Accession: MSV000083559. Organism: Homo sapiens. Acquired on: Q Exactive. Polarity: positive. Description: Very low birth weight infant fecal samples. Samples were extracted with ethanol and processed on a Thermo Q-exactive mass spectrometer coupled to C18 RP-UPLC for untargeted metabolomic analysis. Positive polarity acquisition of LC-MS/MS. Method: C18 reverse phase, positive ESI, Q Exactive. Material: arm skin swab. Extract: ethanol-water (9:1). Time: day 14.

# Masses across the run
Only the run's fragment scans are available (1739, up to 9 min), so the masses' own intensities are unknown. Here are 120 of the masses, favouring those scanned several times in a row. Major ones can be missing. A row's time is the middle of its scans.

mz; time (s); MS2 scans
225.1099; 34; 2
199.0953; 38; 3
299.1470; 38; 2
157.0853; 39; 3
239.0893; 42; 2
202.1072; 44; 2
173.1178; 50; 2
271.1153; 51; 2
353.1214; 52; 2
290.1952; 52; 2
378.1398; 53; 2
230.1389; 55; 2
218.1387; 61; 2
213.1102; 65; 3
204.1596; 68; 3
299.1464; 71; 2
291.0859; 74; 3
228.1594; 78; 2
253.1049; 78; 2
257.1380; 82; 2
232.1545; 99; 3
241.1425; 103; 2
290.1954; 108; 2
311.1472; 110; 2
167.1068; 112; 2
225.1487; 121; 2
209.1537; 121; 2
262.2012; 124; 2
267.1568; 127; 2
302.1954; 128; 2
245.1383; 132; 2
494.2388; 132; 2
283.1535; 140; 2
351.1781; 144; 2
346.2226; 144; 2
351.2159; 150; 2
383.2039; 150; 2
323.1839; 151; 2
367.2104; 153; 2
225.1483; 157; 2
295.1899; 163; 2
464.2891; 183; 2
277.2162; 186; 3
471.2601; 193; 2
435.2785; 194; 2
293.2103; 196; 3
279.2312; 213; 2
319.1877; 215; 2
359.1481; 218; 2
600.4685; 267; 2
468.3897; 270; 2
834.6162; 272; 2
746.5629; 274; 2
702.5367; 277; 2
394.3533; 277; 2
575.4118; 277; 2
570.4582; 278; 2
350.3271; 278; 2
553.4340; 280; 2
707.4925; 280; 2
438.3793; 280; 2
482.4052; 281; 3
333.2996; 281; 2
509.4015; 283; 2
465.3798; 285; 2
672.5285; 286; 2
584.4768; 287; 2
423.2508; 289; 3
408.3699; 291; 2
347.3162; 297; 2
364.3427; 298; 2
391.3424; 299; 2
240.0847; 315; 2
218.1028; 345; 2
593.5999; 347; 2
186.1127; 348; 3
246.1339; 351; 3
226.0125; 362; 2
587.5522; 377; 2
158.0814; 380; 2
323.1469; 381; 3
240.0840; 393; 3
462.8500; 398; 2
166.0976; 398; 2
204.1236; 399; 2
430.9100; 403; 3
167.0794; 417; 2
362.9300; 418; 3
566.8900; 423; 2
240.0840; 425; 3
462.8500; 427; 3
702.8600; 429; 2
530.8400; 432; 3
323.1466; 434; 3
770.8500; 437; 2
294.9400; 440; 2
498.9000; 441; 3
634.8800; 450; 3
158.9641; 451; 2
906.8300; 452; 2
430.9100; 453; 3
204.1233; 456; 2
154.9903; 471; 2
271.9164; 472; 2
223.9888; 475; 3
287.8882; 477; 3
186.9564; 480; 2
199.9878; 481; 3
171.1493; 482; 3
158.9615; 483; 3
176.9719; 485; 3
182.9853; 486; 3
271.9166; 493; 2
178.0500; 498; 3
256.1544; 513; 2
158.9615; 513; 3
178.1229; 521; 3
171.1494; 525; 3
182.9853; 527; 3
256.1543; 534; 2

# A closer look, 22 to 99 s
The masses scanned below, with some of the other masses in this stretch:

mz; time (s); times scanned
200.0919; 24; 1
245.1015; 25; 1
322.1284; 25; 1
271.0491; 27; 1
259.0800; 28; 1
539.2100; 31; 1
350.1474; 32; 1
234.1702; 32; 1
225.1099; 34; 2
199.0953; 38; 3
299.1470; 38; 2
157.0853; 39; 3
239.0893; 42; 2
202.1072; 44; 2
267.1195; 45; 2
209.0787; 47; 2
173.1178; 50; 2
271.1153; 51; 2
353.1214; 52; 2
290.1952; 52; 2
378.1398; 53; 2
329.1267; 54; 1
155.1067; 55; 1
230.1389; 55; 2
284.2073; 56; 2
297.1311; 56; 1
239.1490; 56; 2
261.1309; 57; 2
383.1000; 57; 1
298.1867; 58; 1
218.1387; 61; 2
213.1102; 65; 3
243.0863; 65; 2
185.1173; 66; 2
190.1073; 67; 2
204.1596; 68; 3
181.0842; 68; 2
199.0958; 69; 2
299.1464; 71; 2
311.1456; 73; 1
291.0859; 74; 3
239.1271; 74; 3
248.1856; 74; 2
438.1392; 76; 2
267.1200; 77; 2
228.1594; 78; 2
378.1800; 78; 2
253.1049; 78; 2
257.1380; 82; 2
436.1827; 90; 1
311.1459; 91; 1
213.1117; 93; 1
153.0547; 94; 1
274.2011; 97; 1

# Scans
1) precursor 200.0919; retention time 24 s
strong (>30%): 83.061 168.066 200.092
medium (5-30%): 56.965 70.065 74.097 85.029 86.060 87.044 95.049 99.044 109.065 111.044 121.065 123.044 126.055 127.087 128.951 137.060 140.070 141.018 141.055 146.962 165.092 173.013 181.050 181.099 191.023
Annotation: Fragment formulas: 168.066 C8H10NO3+, 121.065 C8H9O+, 95.049 C6H7O+. Ion formula C9H14NO4+; adduct and structure open.

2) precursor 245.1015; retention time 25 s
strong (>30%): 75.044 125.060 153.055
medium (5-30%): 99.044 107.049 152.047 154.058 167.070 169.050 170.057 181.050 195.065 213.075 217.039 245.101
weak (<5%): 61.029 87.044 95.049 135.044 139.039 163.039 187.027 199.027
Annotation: Fragments: 213.075 C10H13O5+, 181.050 C9H9O4+, 169.050 C8H9O4+, 153.055 C8H9O3+, 125.060 C7H9O2+, 75.044 C3H7O2+. C11H17O6+; most likely C11H16O6 as [M+H]+. No structure assigned.

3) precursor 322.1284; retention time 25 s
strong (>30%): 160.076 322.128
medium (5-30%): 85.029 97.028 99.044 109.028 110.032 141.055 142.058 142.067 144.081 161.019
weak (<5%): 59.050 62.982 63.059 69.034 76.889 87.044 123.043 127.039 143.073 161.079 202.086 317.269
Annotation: Assigned product ions: 160.076 C10H10NO+, 141.055 C7H9O3+, 109.028 C6H5O2+, 99.044 C5H7O2+, 97.028 C5H5O2+, 85.029 C4H5O2+. C16H20NO6+; most likely C16H19NO6 as [M+H]+. No structure assigned.

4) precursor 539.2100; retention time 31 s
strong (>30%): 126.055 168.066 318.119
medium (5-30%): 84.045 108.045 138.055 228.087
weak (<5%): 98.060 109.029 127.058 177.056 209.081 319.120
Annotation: Assigned product ions: 318.119 C13H20NO8+, 168.066 C8H10NO3+, 126.055 C6H8NO2+. C21H35N2O14+; most likely C21H34N2O14 as [M+H]+. No structure assigned.
Ranked candidates for C21H34N2O14 [M+H]+:
- (DAG)(NAM)-None, CC(=O)NC1C(OC2C(CO)OC(O)C(NC(C)=O)C2OC(C)C(=O)O)OC(COC(C)=O)C(O)C1O (0.12)
- CC(=O)NC1C(O)OC(CO)C(OC2OC(COC(C)=O)C(O)C(OC(C)C(=O)O)C2NC(C)=O)C1O (in silico) (0.08)
- (NAG)(DAM)-None, CC(=O)NC1C(OC2C(COC(C)=O)OC(O)C(NC(C)=O)C2OC(C)C(=O)O)OC(CO)C(O)C1O (0.05)
- none of these (0.75)

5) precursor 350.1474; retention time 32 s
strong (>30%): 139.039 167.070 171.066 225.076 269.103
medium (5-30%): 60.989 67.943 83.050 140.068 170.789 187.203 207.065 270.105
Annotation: Assigned product ions: 225.076 C11H13O5+, 171.066 C8H11O4+. C14H24NO9+; most likely C14H20O9 as [M+NH4]+. No structure assigned. Class: Organooxygen compounds.
Ranked candidates for C14H20O9 [M+NH4]+:
- Koaburaside, COc1cc(OC2OC(CO)C(O)C(O)C2O)cc(OC)c1O (0.21)
- none of these (0.79)

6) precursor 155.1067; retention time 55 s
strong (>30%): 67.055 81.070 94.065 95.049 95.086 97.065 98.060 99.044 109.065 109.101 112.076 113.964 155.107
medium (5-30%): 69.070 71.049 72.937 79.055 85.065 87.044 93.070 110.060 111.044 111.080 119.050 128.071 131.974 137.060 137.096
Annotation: Assigned product ions: 109.065 C7H9O+, 99.044 C5H7O2+, 97.065 C6H9O+, 95.086 C7H11+, 95.049 C6H7O+, 67.055 C5H7+. C9H15O2+; most likely C9H14O2 as [M+H]+. No structure assigned.

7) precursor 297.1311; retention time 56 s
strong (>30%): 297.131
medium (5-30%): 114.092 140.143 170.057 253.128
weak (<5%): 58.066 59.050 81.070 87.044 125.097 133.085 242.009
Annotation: Ion formula C13H22NaO6+; adduct and structure open. Another ion of the same compound would help confirm this.

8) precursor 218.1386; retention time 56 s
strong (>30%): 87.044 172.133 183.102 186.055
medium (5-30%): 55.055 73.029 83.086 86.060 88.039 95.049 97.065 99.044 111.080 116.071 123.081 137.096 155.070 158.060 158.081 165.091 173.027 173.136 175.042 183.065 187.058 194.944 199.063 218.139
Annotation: Assigned product ions: 183.102 C10H15O3+, 172.133 C9H18NO2+, 99.044 C5H7O2+, 87.044 C4H7O2+. Ion formula C10H20NO4+; adduct and structure open. Class: Carboxylic acids and derivatives.

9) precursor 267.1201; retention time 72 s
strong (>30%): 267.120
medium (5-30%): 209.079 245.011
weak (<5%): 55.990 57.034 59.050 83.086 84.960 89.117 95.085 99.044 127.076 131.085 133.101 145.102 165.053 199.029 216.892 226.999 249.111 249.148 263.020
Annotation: Fragments: 249.111 C12H18NaO4+, 209.079 C9H14NaO4+, 165.053 C7H10NaO3+, 145.102 C11H13+, 59.050 C3H7O+, 57.034 C3H5O+. C12H20NaO5+; most likely C12H20O5 as [M+Na]+. No structure assigned.

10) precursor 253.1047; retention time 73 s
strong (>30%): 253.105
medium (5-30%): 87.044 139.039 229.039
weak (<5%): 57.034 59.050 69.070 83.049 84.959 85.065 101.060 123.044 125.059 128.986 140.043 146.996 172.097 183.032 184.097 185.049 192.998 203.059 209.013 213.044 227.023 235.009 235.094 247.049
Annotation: Losses from the precursor: H2O to 235.094. Peaks explained: 139.039 C7H7O3+, 87.044 C4H7O2+. C11H18NaO5+; most likely C11H18O5 as [M+Na]+. No structure assigned.

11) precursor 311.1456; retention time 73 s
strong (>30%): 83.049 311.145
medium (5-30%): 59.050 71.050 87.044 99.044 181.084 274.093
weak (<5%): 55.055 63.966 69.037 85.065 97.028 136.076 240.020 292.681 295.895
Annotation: Peaks explained: 181.084 C8H14NaO3+, 83.049 C5H7O+, 71.050 C4H7O+, 59.050 C3H7O+. Tentative composition C14H24NaO6+.
Ranked candidates for C14H24O6 [M+Na]+:
- oscr#13, CC1OC(OCCCCCC=CC(=O)O)C(O)CC1O (0.10)
- ascr#13, CC(CCCC=CC(=O)O)OC1OC(C)C(O)CC1O (0.04)
- none of these (0.86)

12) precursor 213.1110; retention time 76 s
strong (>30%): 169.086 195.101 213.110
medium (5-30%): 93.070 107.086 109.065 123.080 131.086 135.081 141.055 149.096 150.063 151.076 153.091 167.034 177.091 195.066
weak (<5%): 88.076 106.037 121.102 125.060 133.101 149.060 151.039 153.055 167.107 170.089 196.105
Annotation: Losses from the precursor: H2O to 195.101, 2 H2O to 177.091, CH2O2 to 167.107, CH2O2 + H2O to 149.096. Candidate ion formulas, none certain: C11H17O4+ 0.84. Under C11H17O4+: fragment formulas: 195.101 C11H15O3+, 177.091 C11H13O2+, 169.086 C9H13O3+, 153.091 C9H13O2+, 151.076 C9H11O2+, 107.086 C8H11+. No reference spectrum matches. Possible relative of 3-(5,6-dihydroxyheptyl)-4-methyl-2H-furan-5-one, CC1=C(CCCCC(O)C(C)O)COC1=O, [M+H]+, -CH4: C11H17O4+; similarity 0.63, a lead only.

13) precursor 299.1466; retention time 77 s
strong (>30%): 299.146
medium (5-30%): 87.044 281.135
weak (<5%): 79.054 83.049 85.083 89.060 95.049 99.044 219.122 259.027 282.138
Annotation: C13H24NaO6+; most likely C13H24O6 as [M+Na]+. No structure assigned. This scan alone may not settle the call.

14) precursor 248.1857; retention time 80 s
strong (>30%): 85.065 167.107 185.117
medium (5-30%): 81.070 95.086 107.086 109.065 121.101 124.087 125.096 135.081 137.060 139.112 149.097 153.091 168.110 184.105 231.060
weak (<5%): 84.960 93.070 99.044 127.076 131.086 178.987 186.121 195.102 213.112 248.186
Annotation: Assigned product ions: 185.117 C10H17O3+, 167.107 C10H15O2+, 107.086 C8H11+, 85.065 C5H9O+. C12H26NO4+; most likely C12H22O4 as [M+NH4]+. No structure assigned.

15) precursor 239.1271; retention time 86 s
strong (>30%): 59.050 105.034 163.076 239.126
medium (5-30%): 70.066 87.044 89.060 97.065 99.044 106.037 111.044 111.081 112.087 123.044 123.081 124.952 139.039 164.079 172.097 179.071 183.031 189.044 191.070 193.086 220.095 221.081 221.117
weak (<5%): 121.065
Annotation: Losses from the precursor: H2O to 221.117. Low-mass fragments fit 123.081 C8H11O+, 89.060 C4H9O2+, 87.044 C4H7O2+, 70.066 C4H8N+, 59.050 C3H7O+. Possible markers: 89.060 (polyethylene glycol unit). No formula scored well. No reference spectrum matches.

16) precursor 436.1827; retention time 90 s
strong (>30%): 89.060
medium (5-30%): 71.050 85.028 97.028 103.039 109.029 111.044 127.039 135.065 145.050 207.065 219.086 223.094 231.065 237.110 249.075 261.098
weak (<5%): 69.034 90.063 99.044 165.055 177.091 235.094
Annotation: Assigned product ions: 145.050 C6H9O4+, 97.028 C5H5O2+, 89.060 C4H9O2+. C18H30NO11+; most likely C18H26O11 as [M+NH4]+. No structure assigned.

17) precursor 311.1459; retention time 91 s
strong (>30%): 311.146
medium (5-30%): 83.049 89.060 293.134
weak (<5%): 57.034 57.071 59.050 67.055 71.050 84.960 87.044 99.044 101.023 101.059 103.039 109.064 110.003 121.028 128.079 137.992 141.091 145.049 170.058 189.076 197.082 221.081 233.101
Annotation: Losses from the precursor: H2O to 293.134. Tentative composition C14H24NaO6+. This scan alone may not settle the call.

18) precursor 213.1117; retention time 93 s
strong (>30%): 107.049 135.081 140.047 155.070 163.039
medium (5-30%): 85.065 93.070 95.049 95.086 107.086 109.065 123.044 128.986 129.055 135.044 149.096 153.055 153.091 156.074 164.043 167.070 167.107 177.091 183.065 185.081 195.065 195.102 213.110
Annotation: Losses from the precursor: H2O to 195.102, C2H4 to 185.081, C2H6O to 167.070, C2H4O2 to 153.091. C11H17O4+; most likely C11H16O4 as [M+H]+. No structure assigned. This scan alone may not settle the call.

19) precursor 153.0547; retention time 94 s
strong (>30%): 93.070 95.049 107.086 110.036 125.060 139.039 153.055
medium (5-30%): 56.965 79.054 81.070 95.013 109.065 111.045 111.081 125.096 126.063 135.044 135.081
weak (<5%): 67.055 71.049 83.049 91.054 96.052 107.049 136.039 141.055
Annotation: Assigned product ions: 139.039 C7H7O3+, 125.060 C7H9O2+, 111.045 C6H7O2+, 95.049 C6H7O+. Ion formula C8H9O3+; adduct and structure open. May be an in-source fragment.

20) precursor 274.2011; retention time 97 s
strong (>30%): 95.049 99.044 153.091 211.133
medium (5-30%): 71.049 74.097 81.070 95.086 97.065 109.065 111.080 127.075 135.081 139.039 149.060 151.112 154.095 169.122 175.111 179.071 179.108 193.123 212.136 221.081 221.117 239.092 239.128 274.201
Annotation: Tentative composition C14H28NO4+. This scan alone may not settle the call.

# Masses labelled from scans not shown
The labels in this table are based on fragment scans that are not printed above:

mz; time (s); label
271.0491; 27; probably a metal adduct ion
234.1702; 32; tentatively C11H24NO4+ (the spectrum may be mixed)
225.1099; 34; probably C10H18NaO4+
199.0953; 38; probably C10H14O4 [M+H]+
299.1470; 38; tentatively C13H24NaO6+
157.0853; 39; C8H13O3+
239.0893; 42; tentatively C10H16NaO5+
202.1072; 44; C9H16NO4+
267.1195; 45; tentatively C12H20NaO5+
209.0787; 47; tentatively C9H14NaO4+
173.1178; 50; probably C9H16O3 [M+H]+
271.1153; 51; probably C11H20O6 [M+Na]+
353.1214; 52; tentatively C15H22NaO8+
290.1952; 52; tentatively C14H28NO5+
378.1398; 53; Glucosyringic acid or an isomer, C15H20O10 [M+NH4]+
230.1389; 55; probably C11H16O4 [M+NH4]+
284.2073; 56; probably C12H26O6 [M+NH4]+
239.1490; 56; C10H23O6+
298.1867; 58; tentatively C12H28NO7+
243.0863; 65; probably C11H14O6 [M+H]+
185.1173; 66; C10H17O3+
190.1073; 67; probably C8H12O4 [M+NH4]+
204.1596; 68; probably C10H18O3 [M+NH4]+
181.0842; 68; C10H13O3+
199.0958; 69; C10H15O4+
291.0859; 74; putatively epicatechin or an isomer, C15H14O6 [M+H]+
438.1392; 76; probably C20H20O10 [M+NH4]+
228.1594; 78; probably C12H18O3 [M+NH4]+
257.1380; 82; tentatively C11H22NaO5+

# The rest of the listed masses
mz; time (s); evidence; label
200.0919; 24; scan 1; C9H14NO4+
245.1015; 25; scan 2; probably C11H16O6 [M+H]+
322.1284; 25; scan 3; probably C16H19NO6 [M+H]+
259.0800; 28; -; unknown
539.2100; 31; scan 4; probably C21H34N2O14 [M+H]+
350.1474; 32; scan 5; probably C14H20O9 [M+NH4]+
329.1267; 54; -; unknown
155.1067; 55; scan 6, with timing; probably [M+H-H2O]+ of the molecule that gives 173.1178 (C9H16O3)
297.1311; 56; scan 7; probably C13H22NaO6+
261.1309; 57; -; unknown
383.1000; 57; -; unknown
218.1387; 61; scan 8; C10H20NO4+
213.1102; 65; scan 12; unknown
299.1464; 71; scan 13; probably C13H24O6 [M+Na]+
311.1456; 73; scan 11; tentatively C14H24NaO6+
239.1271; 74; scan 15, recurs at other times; unknown (perhaps background, or a peak's tail)
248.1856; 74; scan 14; probably C12H22O4 [M+NH4]+
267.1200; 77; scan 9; probably C12H20O5 [M+Na]+
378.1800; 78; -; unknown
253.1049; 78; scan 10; probably C11H18O5 [M+Na]+
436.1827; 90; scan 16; probably C18H26O11 [M+NH4]+
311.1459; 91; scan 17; tentatively C14H24NaO6+
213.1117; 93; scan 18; probably C11H16O4 [M+H]+
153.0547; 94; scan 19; C8H9O3+
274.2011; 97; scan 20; tentatively C14H28NO4+

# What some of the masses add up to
- At 50 s, 2 masses probably come from one molecule, C9H16O3: 173.1178 [M+H]+ and 155.1067 [M+H-H2O]+.